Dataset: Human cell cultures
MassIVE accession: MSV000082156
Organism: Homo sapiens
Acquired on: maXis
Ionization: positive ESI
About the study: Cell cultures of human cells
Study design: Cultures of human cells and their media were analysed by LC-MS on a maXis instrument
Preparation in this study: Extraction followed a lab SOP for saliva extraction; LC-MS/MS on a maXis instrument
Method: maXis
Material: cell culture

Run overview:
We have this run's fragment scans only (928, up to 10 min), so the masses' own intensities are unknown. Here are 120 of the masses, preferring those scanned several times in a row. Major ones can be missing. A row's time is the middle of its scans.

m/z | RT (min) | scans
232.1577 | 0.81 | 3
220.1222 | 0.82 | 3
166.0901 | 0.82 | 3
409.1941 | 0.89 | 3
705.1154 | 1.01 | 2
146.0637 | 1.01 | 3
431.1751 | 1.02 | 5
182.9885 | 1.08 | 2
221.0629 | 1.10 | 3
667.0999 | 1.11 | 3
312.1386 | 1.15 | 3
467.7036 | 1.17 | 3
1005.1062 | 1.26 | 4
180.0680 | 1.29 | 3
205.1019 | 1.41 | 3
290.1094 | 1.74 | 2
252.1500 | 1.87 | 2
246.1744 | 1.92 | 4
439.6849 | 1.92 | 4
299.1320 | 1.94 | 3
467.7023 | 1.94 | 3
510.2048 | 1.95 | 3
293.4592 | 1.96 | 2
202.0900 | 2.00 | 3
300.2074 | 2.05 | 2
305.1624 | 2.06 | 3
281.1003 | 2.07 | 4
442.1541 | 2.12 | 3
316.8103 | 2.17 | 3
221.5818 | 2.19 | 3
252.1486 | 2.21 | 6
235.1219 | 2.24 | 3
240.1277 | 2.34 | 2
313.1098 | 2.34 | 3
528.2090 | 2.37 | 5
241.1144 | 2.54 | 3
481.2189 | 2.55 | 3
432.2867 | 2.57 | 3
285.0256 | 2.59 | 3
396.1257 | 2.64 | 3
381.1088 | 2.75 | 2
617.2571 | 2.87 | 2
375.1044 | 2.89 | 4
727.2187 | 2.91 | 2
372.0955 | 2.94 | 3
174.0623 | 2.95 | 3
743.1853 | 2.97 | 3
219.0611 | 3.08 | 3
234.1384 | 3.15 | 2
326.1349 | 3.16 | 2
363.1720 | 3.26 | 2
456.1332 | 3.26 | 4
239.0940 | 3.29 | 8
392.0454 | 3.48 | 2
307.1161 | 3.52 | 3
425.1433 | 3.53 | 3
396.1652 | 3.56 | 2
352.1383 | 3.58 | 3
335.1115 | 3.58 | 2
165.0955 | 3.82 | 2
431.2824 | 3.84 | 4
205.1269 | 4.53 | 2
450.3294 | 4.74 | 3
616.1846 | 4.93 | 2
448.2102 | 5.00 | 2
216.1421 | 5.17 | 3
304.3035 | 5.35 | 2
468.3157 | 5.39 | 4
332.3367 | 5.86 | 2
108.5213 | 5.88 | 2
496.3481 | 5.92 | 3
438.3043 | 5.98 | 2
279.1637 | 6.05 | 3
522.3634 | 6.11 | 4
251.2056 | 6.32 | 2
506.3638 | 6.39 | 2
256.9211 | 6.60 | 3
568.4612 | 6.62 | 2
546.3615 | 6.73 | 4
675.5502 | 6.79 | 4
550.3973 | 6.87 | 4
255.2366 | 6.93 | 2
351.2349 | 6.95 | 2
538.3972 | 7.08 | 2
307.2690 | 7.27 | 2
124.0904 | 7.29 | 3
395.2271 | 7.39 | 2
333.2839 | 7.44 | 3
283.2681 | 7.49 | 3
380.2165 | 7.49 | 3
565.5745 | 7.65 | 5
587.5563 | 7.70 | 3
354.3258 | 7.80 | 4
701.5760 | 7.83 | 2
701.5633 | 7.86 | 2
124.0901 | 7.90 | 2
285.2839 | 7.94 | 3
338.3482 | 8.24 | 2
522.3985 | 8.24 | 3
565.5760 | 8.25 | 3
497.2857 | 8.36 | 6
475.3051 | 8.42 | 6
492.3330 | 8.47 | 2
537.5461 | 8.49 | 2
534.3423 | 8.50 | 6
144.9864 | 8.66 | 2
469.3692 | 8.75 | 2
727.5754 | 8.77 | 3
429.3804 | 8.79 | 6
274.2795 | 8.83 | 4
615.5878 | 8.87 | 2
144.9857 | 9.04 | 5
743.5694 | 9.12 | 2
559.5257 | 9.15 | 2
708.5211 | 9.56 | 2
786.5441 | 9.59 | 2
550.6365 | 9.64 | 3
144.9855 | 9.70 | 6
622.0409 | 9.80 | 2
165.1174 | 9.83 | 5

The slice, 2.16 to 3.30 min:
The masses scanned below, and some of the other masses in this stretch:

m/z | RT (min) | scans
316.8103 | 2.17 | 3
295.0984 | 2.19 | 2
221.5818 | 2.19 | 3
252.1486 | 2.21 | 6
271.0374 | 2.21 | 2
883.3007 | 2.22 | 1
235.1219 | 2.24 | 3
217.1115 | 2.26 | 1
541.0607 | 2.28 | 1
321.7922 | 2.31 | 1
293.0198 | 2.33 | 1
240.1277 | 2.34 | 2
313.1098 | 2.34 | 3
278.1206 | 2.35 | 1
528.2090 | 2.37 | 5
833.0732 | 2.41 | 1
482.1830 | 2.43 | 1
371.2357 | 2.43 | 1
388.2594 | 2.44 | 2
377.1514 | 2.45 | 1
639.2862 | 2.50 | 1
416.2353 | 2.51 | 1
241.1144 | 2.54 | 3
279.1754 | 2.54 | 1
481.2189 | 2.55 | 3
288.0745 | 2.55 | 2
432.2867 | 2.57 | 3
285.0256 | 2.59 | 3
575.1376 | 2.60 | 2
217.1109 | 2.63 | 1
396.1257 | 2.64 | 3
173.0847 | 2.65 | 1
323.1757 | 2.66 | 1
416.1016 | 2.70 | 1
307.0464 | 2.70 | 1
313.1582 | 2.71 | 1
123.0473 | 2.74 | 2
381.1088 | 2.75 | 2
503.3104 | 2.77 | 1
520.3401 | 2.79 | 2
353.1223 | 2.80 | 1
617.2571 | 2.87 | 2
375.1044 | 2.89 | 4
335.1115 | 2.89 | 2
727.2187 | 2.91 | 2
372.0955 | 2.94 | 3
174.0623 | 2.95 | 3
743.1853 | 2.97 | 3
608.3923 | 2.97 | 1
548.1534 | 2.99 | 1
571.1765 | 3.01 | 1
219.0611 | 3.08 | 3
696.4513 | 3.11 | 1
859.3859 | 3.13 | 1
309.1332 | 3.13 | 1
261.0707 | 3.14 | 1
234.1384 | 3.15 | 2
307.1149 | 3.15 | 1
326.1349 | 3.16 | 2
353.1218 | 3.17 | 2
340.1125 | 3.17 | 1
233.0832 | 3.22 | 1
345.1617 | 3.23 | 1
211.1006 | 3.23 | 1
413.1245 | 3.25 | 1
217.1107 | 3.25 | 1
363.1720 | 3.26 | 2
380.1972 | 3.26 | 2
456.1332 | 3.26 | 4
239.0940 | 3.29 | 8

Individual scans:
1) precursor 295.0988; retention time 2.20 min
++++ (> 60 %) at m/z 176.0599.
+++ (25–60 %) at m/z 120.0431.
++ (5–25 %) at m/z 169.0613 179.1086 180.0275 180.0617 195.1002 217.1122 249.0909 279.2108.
Likely Pteroic acid, Nc1nc(O)c2nc(CNc3ccc(C(=O)O)cc3)cnc2n1 or a close isomer (C14H12N6O3, [M+H-H2O]+). This scan alone may not settle the call.
Ranked candidates for C14H12N6O3 [M+H-H2O]+: 24% Pteroic acid, Nc1nc(O)c2nc(CNc3ccc(C(=O)O)cc3)cnc2n1 | 76% other
Peak formulas, by exact mass: m/z 249.0909 C13H9N6+ loss of CH2O2

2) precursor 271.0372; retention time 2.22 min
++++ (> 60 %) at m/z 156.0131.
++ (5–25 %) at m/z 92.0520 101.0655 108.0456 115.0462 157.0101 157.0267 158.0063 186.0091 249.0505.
[M+H]+ of C9H10N4O2S2; best candidate, uncertain: sulfamethizole, Cc1nnc(NS(=O)(=O)c2ccc(N)cc2)s1.
Ranked candidates for C9H10N4O2S2 [M+H]+: 68% sulfamethizole, Cc1nnc(NS(=O)(=O)c2ccc(N)cc2)s1 | 32% other
Peak formulas, by exact mass: m/z 156.0131 C6H6NO2S+ | m/z 108.0456 C6H6NO+

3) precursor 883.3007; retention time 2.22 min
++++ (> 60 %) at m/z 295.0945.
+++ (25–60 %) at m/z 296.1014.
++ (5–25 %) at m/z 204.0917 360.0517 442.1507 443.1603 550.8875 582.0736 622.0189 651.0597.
Tentative composition C38H39N14O12+. Another ion of the same compound would help confirm this.

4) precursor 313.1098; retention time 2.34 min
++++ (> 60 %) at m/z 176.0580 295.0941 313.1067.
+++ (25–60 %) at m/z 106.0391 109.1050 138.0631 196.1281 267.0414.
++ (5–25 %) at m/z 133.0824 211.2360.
[M+H]+ of C14H12N6O3; best candidate, uncertain: Pteroic acid, Nc1nc(O)c2nc(CNc3ccc(C(=O)O)cc3)cnc2n1.
Ranked candidates for C14H12N6O3 [M+H]+: 64% Pteroic acid, Nc1nc(O)c2nc(CNc3ccc(C(=O)O)cc3)cnc2n1 | 36% other
Peak formulas, by exact mass: m/z 313.1067 C14H13N6O3+ (precursor) | m/z 295.0941 C14H11N6O2+ loss of H2O | m/z 176.0580 C7H6N5O+ | m/z 106.0391 C5H4N3+

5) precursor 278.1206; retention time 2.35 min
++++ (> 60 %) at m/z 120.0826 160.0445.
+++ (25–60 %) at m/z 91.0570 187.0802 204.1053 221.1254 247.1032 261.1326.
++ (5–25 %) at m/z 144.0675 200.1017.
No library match. Formula: undetermined.

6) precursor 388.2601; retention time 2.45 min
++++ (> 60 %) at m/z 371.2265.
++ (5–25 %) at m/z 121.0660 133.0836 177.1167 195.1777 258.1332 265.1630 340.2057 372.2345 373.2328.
[M+NH4]+ of C16H34O9, probably Octaethylene glycol, OCCOCCOCCOCCOCCOCCOCCOCCO. This scan alone may not settle the call.
Ranked candidates for C16H34O9 [M+NH4]+: 80% Octaethylene glycol, OCCOCCOCCOCCOCCOCCOCCOCCO | 20% other
Peak formulas, by exact mass: m/z 371.2265 C16H35O9+ loss of NH3 | m/z 121.0660 C8H9O+

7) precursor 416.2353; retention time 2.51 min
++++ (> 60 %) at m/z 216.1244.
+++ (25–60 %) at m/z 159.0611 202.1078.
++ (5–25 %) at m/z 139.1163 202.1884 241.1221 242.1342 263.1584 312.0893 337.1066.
Tentative composition C20H34NO8+. This scan alone may not settle the call.

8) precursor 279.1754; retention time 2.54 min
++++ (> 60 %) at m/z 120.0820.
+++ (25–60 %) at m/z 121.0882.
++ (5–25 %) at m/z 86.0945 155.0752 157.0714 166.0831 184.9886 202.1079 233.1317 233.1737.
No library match. Tentative formulas, best first: C15H23N2O3+ 0.14. Mass differences fit C2H6O to 233.1317.

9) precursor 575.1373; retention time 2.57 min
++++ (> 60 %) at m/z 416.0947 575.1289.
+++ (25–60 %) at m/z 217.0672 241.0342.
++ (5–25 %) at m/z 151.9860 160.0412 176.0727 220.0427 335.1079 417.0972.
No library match. Tentative formulas, best first: C22H27N2O16+ 0.10.

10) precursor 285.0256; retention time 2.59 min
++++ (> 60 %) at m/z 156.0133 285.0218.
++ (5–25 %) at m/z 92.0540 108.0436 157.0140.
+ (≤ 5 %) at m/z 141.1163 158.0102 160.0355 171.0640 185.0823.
[M+H]+ of C10H9ClN4O2S, probably Sulfachloropyridazine, Nc1ccc(S(=O)(=O)Nc2ccc(Cl)nn2)cc1. Class: Benzene and substituted derivatives.
Ranked candidates for C10H9ClN4O2S [M+H]+: 89% Sulfachloropyridazine, Nc1ccc(S(=O)(=O)Nc2ccc(Cl)nn2)cc1 | 4% Sulfaclozine, Nc1ccc(S(=O)(=O)Nc2cncc(Cl)n2)cc1 | 7% other
Peak formulas, by exact mass: m/z 285.0218 C10H10ClN4O2S+ (precursor) | m/z 156.0133 C6H6NO2S+

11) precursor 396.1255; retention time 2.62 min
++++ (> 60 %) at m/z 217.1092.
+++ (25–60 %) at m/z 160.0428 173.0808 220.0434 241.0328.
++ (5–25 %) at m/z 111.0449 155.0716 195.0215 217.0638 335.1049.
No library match. Tentative formulas, best first: C17H22N3O6S+ 0.38.

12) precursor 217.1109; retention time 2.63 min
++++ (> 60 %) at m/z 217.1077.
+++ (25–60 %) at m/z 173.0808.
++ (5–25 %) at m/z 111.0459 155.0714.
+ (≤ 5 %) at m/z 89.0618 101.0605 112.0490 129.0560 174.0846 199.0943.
[M+H]+ of C10H16O5; best candidate, uncertain: Lactone G (AA-DEG), O=C1CCCCC(=O)OCCOCCO1. This scan alone may not settle the call.
Ranked candidates for C10H16O5 [M+H]+: 53% Lactone G (AA-DEG), O=C1CCCCC(=O)OCCOCCO1 | 47% other
Peak formulas, by exact mass: m/z 217.1077 C10H17O5+ (precursor) | m/z 173.0808 C8H13O4+ loss of C2H4O | m/z 155.0714 C8H11O3+ loss of C2H6O2 | m/z 129.0560 C6H9O3+ loss of C4H8O2 | m/z 111.0459 C6H7O2+ | m/z 101.0605 C5H9O2+ | m/z 89.0618 C4H9O2+

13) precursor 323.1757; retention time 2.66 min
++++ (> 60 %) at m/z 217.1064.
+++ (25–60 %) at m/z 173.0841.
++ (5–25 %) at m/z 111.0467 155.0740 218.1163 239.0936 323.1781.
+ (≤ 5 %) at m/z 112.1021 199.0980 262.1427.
[M+H]+ of C14H26O8, probably bis[2-(2-hydroxyethoxy)ethyl] hexanedioate, O=C(CCCCC(=O)OCCOCCO)OCCOCCO. Class: Fatty Acyls.
Ranked candidates for C14H26O8 [M+H]+: 71% bis[2-(2-hydroxyethoxy)ethyl] hexanedioate, O=C(CCCCC(=O)OCCOCCO)OCCOCCO | 29% other
Peak formulas, by exact mass: m/z 239.0936 C12H15O5+ | m/z 217.1064 C10H17O5+

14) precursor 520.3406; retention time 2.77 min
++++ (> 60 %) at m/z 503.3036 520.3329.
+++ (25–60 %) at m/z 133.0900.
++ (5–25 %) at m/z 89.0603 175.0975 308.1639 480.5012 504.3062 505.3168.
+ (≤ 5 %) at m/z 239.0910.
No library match. Tentative formulas, best first: C26H51NO7P+ 0.09. Small ions: 89.0603 C4H9O2+.

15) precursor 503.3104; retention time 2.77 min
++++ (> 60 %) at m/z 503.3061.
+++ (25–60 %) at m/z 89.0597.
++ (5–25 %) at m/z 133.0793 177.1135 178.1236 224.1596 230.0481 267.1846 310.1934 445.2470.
The ion is C22H47O12+. This scan alone may not settle the call.

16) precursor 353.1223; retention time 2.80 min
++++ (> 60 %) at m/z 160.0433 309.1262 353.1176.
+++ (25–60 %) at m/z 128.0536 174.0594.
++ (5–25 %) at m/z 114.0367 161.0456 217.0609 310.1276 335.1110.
[M+H]+ of C16H20N2O5S; best candidate, uncertain: Benzylpenicilloic acid, CC1(C)SC(C(NC(=O)Cc2ccccc2)C(=O)O)NC1C(=O)O. Class: Carboxylic acids and derivatives.
Ranked candidates for C16H20N2O5S [M+H]+: 66% Benzylpenicilloic acid, CC1(C)SC(C(NC(=O)Cc2ccccc2)C(=O)O)NC1C(=O)O | 7% CC1(C)C(C(=O)O)N2C(=O)C(NC(=O)Cc3ccccc3)C2[SH]1O | 27% other
Peak formulas, by exact mass: m/z 353.1176 C16H21N2O5S+ (precursor) | m/z 335.1110 C16H19N2O4S+ loss of H2O | m/z 309.1262 C15H21N2O3S+ loss of CO2 | m/z 217.0609 C11H9N2O3+ | m/z 174.0594 C7H12NO2S+ | m/z 160.0433 C6H10NO2S+ | m/z 128.0536 C6H10NS+ | m/z 114.0367 C5H8NS+

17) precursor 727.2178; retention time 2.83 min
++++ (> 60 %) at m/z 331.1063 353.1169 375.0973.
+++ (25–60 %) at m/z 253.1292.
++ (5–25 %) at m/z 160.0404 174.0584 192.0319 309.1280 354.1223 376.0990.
Tentative composition C32H40N4NaO10S2+. Another ion of the same compound would help confirm this.

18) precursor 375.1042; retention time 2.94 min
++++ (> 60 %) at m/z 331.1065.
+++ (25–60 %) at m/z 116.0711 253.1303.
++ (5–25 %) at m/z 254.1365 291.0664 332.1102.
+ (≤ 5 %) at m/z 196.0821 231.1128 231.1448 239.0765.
Likely formula C16H20N2O5S ([M+Na]+, ion C16H20N2NaO5S+). This scan alone may not settle the call.
Ranked candidates for C16H20N2O5S [M+Na]+: 34% Benzylpenicilloic acid, CC1(C)SC(C(NC(=O)Cc2ccccc2)C(=O)O)NC1C(=O)O | 6% CC(C)(S)C(NC=C(NC(=O)Cc1ccccc1)C(=O)O)C(=O)O | 3% CC1(C)C(C(=O)O)N2C(=O)C(NC(=O)Cc3ccccc3)C2[SH]1O | 57% other
Peak formulas, by exact mass: m/z 331.1065 C15H20N2NaO3S+ loss of CO2 | m/z 253.1303 C14H18N2NaO+ | m/z 116.0711 C5H10NO2+

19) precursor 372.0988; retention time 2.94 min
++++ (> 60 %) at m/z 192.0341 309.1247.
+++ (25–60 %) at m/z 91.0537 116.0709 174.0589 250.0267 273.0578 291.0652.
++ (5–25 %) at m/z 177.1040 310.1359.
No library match. Tentative formulas, best first: C16H17F3N3O2S+ 0.87. Top candidate: [M+H]+ of C16H16F3N3O2S. Under C16H17F3N3O2S+: assigned ions: 309.1247 C16H16F3N2O+, 273.0578 C13H12F3OS+, 174.0589 C7H12NO2S+, 116.0709 C5H10NO2+, 91.0537 C7H7+.

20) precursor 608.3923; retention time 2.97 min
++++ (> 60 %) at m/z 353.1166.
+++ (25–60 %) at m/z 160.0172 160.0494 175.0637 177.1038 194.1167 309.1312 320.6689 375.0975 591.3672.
Tentative composition C26H58NO14+. This scan alone may not settle the call.

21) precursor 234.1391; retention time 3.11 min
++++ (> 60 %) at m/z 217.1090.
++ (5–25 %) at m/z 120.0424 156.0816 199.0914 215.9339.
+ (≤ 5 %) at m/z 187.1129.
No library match. Formula: undetermined.

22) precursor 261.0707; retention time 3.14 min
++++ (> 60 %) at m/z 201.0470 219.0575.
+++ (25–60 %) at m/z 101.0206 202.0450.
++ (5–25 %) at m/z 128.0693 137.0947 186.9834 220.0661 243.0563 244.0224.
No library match. Tentative formulas, best first: C7H14N2NaO7+ 0.15. Mass differences fit C2H2O to 219.0575, C2H4O2 to 201.0470.

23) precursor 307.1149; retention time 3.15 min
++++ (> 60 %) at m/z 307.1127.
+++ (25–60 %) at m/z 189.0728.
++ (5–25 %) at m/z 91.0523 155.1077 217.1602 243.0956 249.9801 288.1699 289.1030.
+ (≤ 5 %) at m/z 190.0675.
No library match. Tentative formulas, best first: C15H19N2O3S+ 0.20. Mass differences fit H2O to 289.1030, CH2O2 + H2O to 243.0956.

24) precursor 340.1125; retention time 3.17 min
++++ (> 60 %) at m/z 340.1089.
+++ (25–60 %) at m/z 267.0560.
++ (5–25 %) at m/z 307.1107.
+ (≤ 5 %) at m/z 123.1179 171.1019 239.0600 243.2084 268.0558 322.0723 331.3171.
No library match. Tentative formulas, best first: C19H19NO3P+ 0.76. Top candidate: [M+H]+ of C19H18NO3P. Small ions: 123.1179 C9H15+.

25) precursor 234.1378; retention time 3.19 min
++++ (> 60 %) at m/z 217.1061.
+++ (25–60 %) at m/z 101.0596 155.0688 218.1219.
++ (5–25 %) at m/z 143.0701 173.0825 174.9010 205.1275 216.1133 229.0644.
Tentative composition C10H20NO5+. This spectrum alone may not be enough to confirm it.
Ranked candidates for C10H16O5 [M+NH4]+: 49% Lactone G (AA-DEG), O=C1CCCCC(=O)OCCOCCO1 | 51% other
Peak formulas, by exact mass: m/z 217.1061 C10H17O5+ loss of NH3 | m/z 173.0825 C8H13O4+ loss of C2H7NO | m/z 143.0701 C7H11O3+ loss of C3H9NO2 | m/z 101.0596 C5H9O2+

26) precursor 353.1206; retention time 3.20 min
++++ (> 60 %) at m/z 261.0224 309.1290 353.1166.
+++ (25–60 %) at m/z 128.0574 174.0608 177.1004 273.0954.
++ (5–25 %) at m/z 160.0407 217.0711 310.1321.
Tentative composition C16H21N2O5S+. This spectrum alone may not be enough to confirm it.
Peak formulas, by exact mass: m/z 353.1166 C16H21N2O5S+ (precursor) | m/z 309.1290 C15H21N2O3S+ loss of CO2 | m/z 261.0224 C13H9O4S+ | m/z 217.0711 C13H13OS+ | m/z 174.0608 C7H12NO2S+ | m/z 160.0407 C9H6NO2+

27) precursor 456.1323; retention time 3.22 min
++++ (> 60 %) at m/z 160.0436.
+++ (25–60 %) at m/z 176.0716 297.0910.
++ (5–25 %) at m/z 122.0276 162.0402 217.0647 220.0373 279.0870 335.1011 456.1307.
Tentative composition C19H26N3O6S2+. This scan alone may not settle the call.
Ranked candidates for C19H25N3O6S2 [M+H]+: 32% benzylpenicilloyl-cysteine, CC1(C)SC(C(NC(=O)Cc2ccccc2)C(=O)NC(CS)C(=O)O)NC1C(=O)O | 68% other
Peak formulas, by exact mass: m/z 456.1307 C19H26N3O6S2+ (precursor) | m/z 335.1011 C14H23O5S2+ | m/z 176.0716 C10H10NO2+ | m/z 160.0436 C6H10NO2S+ | m/z 122.0276 C3H8NO2S+

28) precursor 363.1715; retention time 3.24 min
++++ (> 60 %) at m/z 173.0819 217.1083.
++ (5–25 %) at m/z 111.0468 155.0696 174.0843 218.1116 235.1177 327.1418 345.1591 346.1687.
[M+H]+ of C16H26O9; best candidate, uncertain: O=C(O)CCCCC(=O)OCCOCCOC(=O)CCCCC(=O)O. Class: Carboxylic acids and derivatives.
Ranked candidates for C16H26O9 [M+H]+: 55% O=C(O)CCCCC(=O)OCCOCCOC(=O)CCCCC(=O)O | 45% other
Peak formulas, by exact mass: m/z 345.1591 C16H25O8+ loss of H2O | m/z 327.1418 C16H23O7+ loss of 2 H2O | m/z 235.1177 C10H19O6+ | m/z 217.1083 C10H17O5+ | m/z 173.0819 C8H13O4+ | m/z 155.0696 C8H11O3+

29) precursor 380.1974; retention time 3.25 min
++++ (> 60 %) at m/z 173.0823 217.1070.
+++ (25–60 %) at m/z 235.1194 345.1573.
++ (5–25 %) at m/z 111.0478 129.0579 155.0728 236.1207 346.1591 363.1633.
Elutes with scan 28, and together they fit one molecule, C16H26O9, as [M+H]+ there and [M+NH4]+ here. [M+NH4]+ of C16H26O9, probably O=C(O)CCCCC(=O)OCCOCCOC(=O)CCCCC(=O)O. Class: Carboxylic acids and derivatives.
Ranked candidates for C16H26O9 [M+NH4]+: 75% O=C(O)CCCCC(=O)OCCOCCOC(=O)CCCCC(=O)O | 25% other
Peak formulas, by exact mass: m/z 363.1633 C16H27O9+ loss of NH3 | m/z 345.1573 C16H25O8+ loss of H2O + NH3 | m/z 235.1194 C10H19O6+ | m/z 217.1070 C10H17O5+ | m/z 173.0823 C8H13O4+

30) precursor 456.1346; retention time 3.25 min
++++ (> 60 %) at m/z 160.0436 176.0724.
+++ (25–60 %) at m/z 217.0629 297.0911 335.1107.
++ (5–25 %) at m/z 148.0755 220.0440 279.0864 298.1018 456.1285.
Likely formula C19H25N3O6S2 ([M+H]+, ion C19H26N3O6S2+). This scan alone may not settle the call.
Ranked candidates for C19H25N3O6S2 [M+H]+: 43% benzylpenicilloyl-cysteine, CC1(C)SC(C(NC(=O)Cc2ccccc2)C(=O)NC(CS)C(=O)O)NC1C(=O)O | 57% other
Peak formulas, by exact mass: m/z 220.0440 C11H10NO2S+ | m/z 176.0724 C10H10NO2+ | m/z 160.0436 C6H10NO2S+ | m/z 148.0755 C9H10NO+

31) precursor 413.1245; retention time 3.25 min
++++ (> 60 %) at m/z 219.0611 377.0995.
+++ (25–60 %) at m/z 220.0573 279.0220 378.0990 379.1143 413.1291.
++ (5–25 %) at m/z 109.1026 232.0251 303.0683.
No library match. Formula: undetermined. Mass differences fit 2 H2O to 377.0995. Small ions: 109.1026 C8H13+.

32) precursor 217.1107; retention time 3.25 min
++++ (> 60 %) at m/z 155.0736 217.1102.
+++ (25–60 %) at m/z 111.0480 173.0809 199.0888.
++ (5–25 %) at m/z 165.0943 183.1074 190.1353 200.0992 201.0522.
The ion is C10H17O5+. Possibly formed in the source. Much of the strong signal is not assigned to this ion.

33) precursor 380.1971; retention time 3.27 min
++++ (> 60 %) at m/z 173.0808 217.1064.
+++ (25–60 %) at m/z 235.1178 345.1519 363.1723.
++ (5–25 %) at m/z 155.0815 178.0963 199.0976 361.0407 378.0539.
Comes out with scan 28, and together they fit one molecule, C16H26O9, as [M+H]+ there and [M+NH4]+ here. [M+NH4]+ of C16H26O9, probably O=C(O)CCCCC(=O)OCCOCCOC(=O)CCCCC(=O)O. Class: Carboxylic acids and derivatives. This scan alone may not settle the call.
Ranked candidates for C16H26O9 [M+NH4]+: 73% O=C(O)CCCCC(=O)OCCOCCOC(=O)CCCCC(=O)O | 27% other
Peak formulas, by exact mass: m/z 345.1519 C16H25O8+ loss of H2O + NH3 | m/z 235.1178 C10H19O6+ | m/z 217.1064 C10H17O5+ | m/z 199.0976 C10H15O4+ | m/z 173.0808 C8H13O4+

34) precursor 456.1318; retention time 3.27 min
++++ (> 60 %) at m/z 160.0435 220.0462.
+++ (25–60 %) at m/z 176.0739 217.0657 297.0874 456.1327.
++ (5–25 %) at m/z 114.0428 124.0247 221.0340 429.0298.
Likely formula C19H25N3O6S2 ([M+H]+, ion C19H26N3O6S2+). This scan alone may not settle the call.
Ranked candidates for C19H25N3O6S2 [M+H]+: 43% benzylpenicilloyl-cysteine, CC1(C)SC(C(NC(=O)Cc2ccccc2)C(=O)NC(CS)C(=O)O)NC1C(=O)O | 57% other
Peak formulas, by exact mass: m/z 456.1327 C19H26N3O6S2+ (precursor) | m/z 297.0874 C16H13N2O4+ | m/z 220.0462 C8H14NO2S2+ | m/z 176.0739 C7H14NO2S+ | m/z 160.0435 C6H10NO2S+

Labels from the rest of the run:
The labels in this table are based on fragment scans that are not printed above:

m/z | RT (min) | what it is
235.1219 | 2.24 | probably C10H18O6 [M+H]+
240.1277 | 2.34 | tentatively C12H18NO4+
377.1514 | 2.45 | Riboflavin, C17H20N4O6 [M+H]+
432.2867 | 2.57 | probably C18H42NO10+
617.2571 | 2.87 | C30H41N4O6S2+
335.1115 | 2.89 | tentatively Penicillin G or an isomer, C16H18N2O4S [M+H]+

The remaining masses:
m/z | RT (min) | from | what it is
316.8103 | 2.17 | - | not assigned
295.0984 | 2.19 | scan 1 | likely Pteroic acid or an isomer, C14H12N6O3 [M+H-H2O]+
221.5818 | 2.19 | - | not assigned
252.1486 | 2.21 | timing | probably [M+NH4]+ of the molecule that gives 235.1219 (C10H18O6)
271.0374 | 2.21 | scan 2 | tentatively sulfamethizole, C9H10N4O2S2 [M+H]+, often an added standard
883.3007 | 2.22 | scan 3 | tentatively C38H39N14O12+
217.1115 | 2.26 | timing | probably [M+H-H2O]+ of the molecule that gives 235.1219 (C10H18O6)
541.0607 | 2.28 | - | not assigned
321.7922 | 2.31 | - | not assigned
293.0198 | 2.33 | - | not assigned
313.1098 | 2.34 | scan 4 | tentatively Pteroic acid, C14H12N6O3 [M+H]+
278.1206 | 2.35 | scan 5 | not assigned
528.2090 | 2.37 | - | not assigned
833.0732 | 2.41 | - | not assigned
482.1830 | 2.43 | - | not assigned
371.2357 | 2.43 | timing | probably [M+H]+ of the molecule that gives 388.2594 (likely Octaethylene glycol), usually a lab contaminant
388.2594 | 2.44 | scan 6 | likely Octaethylene glycol, C16H34O9 [M+NH4]+, usually a lab contaminant
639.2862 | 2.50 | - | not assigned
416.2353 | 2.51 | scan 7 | tentatively C20H34NO8+
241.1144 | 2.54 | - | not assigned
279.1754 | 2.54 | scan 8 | not assigned
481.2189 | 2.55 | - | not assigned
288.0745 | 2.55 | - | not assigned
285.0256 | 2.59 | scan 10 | likely Sulfachloropyridazine, C10H9ClN4O2S [M+H]+, often an added standard
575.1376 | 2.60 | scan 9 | not assigned
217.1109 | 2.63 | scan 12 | tentatively Lactone G (AA-DEG), C10H16O5 [M+H]+, usually a lab contaminant
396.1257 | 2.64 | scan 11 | not assigned
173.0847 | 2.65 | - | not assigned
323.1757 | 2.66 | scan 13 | likely bis[2-(2-hydroxyethoxy)ethyl] hexanedioate, C14H26O8 [M+H]+, usually a lab contaminant
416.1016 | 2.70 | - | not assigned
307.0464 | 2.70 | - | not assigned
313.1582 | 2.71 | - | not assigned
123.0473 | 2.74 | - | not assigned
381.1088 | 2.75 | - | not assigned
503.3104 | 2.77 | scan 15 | probably C22H47O12+
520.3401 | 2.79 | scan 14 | not assigned
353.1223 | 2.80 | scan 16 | tentatively Benzylpenicilloic acid, C16H20N2O5S [M+H]+
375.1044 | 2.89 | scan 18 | probably C16H20N2O5S [M+Na]+
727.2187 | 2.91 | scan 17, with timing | probably [2M+Na]+ of the molecule that gives 375.1044 (C16H20N2O5S)
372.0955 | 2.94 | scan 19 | not assigned
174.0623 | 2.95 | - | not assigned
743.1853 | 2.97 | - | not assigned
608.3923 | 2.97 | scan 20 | tentatively C26H58NO14+
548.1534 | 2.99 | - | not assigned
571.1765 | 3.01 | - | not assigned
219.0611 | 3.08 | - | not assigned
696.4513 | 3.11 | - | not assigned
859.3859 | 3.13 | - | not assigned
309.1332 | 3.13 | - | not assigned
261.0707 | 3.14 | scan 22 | not assigned
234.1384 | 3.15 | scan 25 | tentatively C10H20NO5+
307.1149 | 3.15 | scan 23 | not assigned
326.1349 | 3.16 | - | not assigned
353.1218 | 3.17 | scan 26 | tentatively C16H21N2O5S+
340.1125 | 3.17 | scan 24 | not assigned
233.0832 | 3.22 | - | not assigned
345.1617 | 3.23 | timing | probably [M+H-H2O]+ of the molecule that gives 380.1972 (likely O=C(O)CCCCC(=O)OCCOCCOC(=O)CCCCC(=O)O), usually a lab contaminant
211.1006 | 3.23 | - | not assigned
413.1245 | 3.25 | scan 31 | not assigned
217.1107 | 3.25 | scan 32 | probably C10H17O5+ (the spectrum may be mixed)
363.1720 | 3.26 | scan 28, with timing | probably [M+H]+ of the molecule that gives 380.1972 (likely O=C(O)CCCCC(=O)OCCOCCOC(=O)CCCCC(=O)O), usually a lab contaminant
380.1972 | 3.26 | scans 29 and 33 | likely O=C(O)CCCCC(=O)OCCOCCOC(=O)CCCCC(=O)O, C16H26O9 [M+NH4]+, usually a lab contaminant
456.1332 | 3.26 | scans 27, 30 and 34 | probably C19H25N3O6S2 [M+H]+
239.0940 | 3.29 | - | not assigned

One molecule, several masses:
- At 2.24 min, 3 masses probably come from one molecule, C10H18O6: 235.1219 [M+H]+, 252.1486 [M+NH4]+ and 217.1115 [M+H-H2O]+.
- At 2.44 min, 2 masses probably come from one molecule, likely Octaethylene glycol (C16H34O9), usually a lab contaminant: 388.2594 [M+NH4]+ and 371.2357 [M+H]+.
- At 2.89 min, 2 masses probably come from one molecule, C16H20N2O5S: 375.1044 [M+Na]+ and 727.2187 [2M+Na]+.
- At 3.26 min, 3 masses probably come from one molecule, likely O=C(O)CCCCC(=O)OCCOCCOC(=O)CCCCC(=O)O (C16H26O9), usually a lab contaminant: 380.1972 [M+NH4]+, 363.1720 [M+H]+ and 345.1617 [M+H-H2O]+.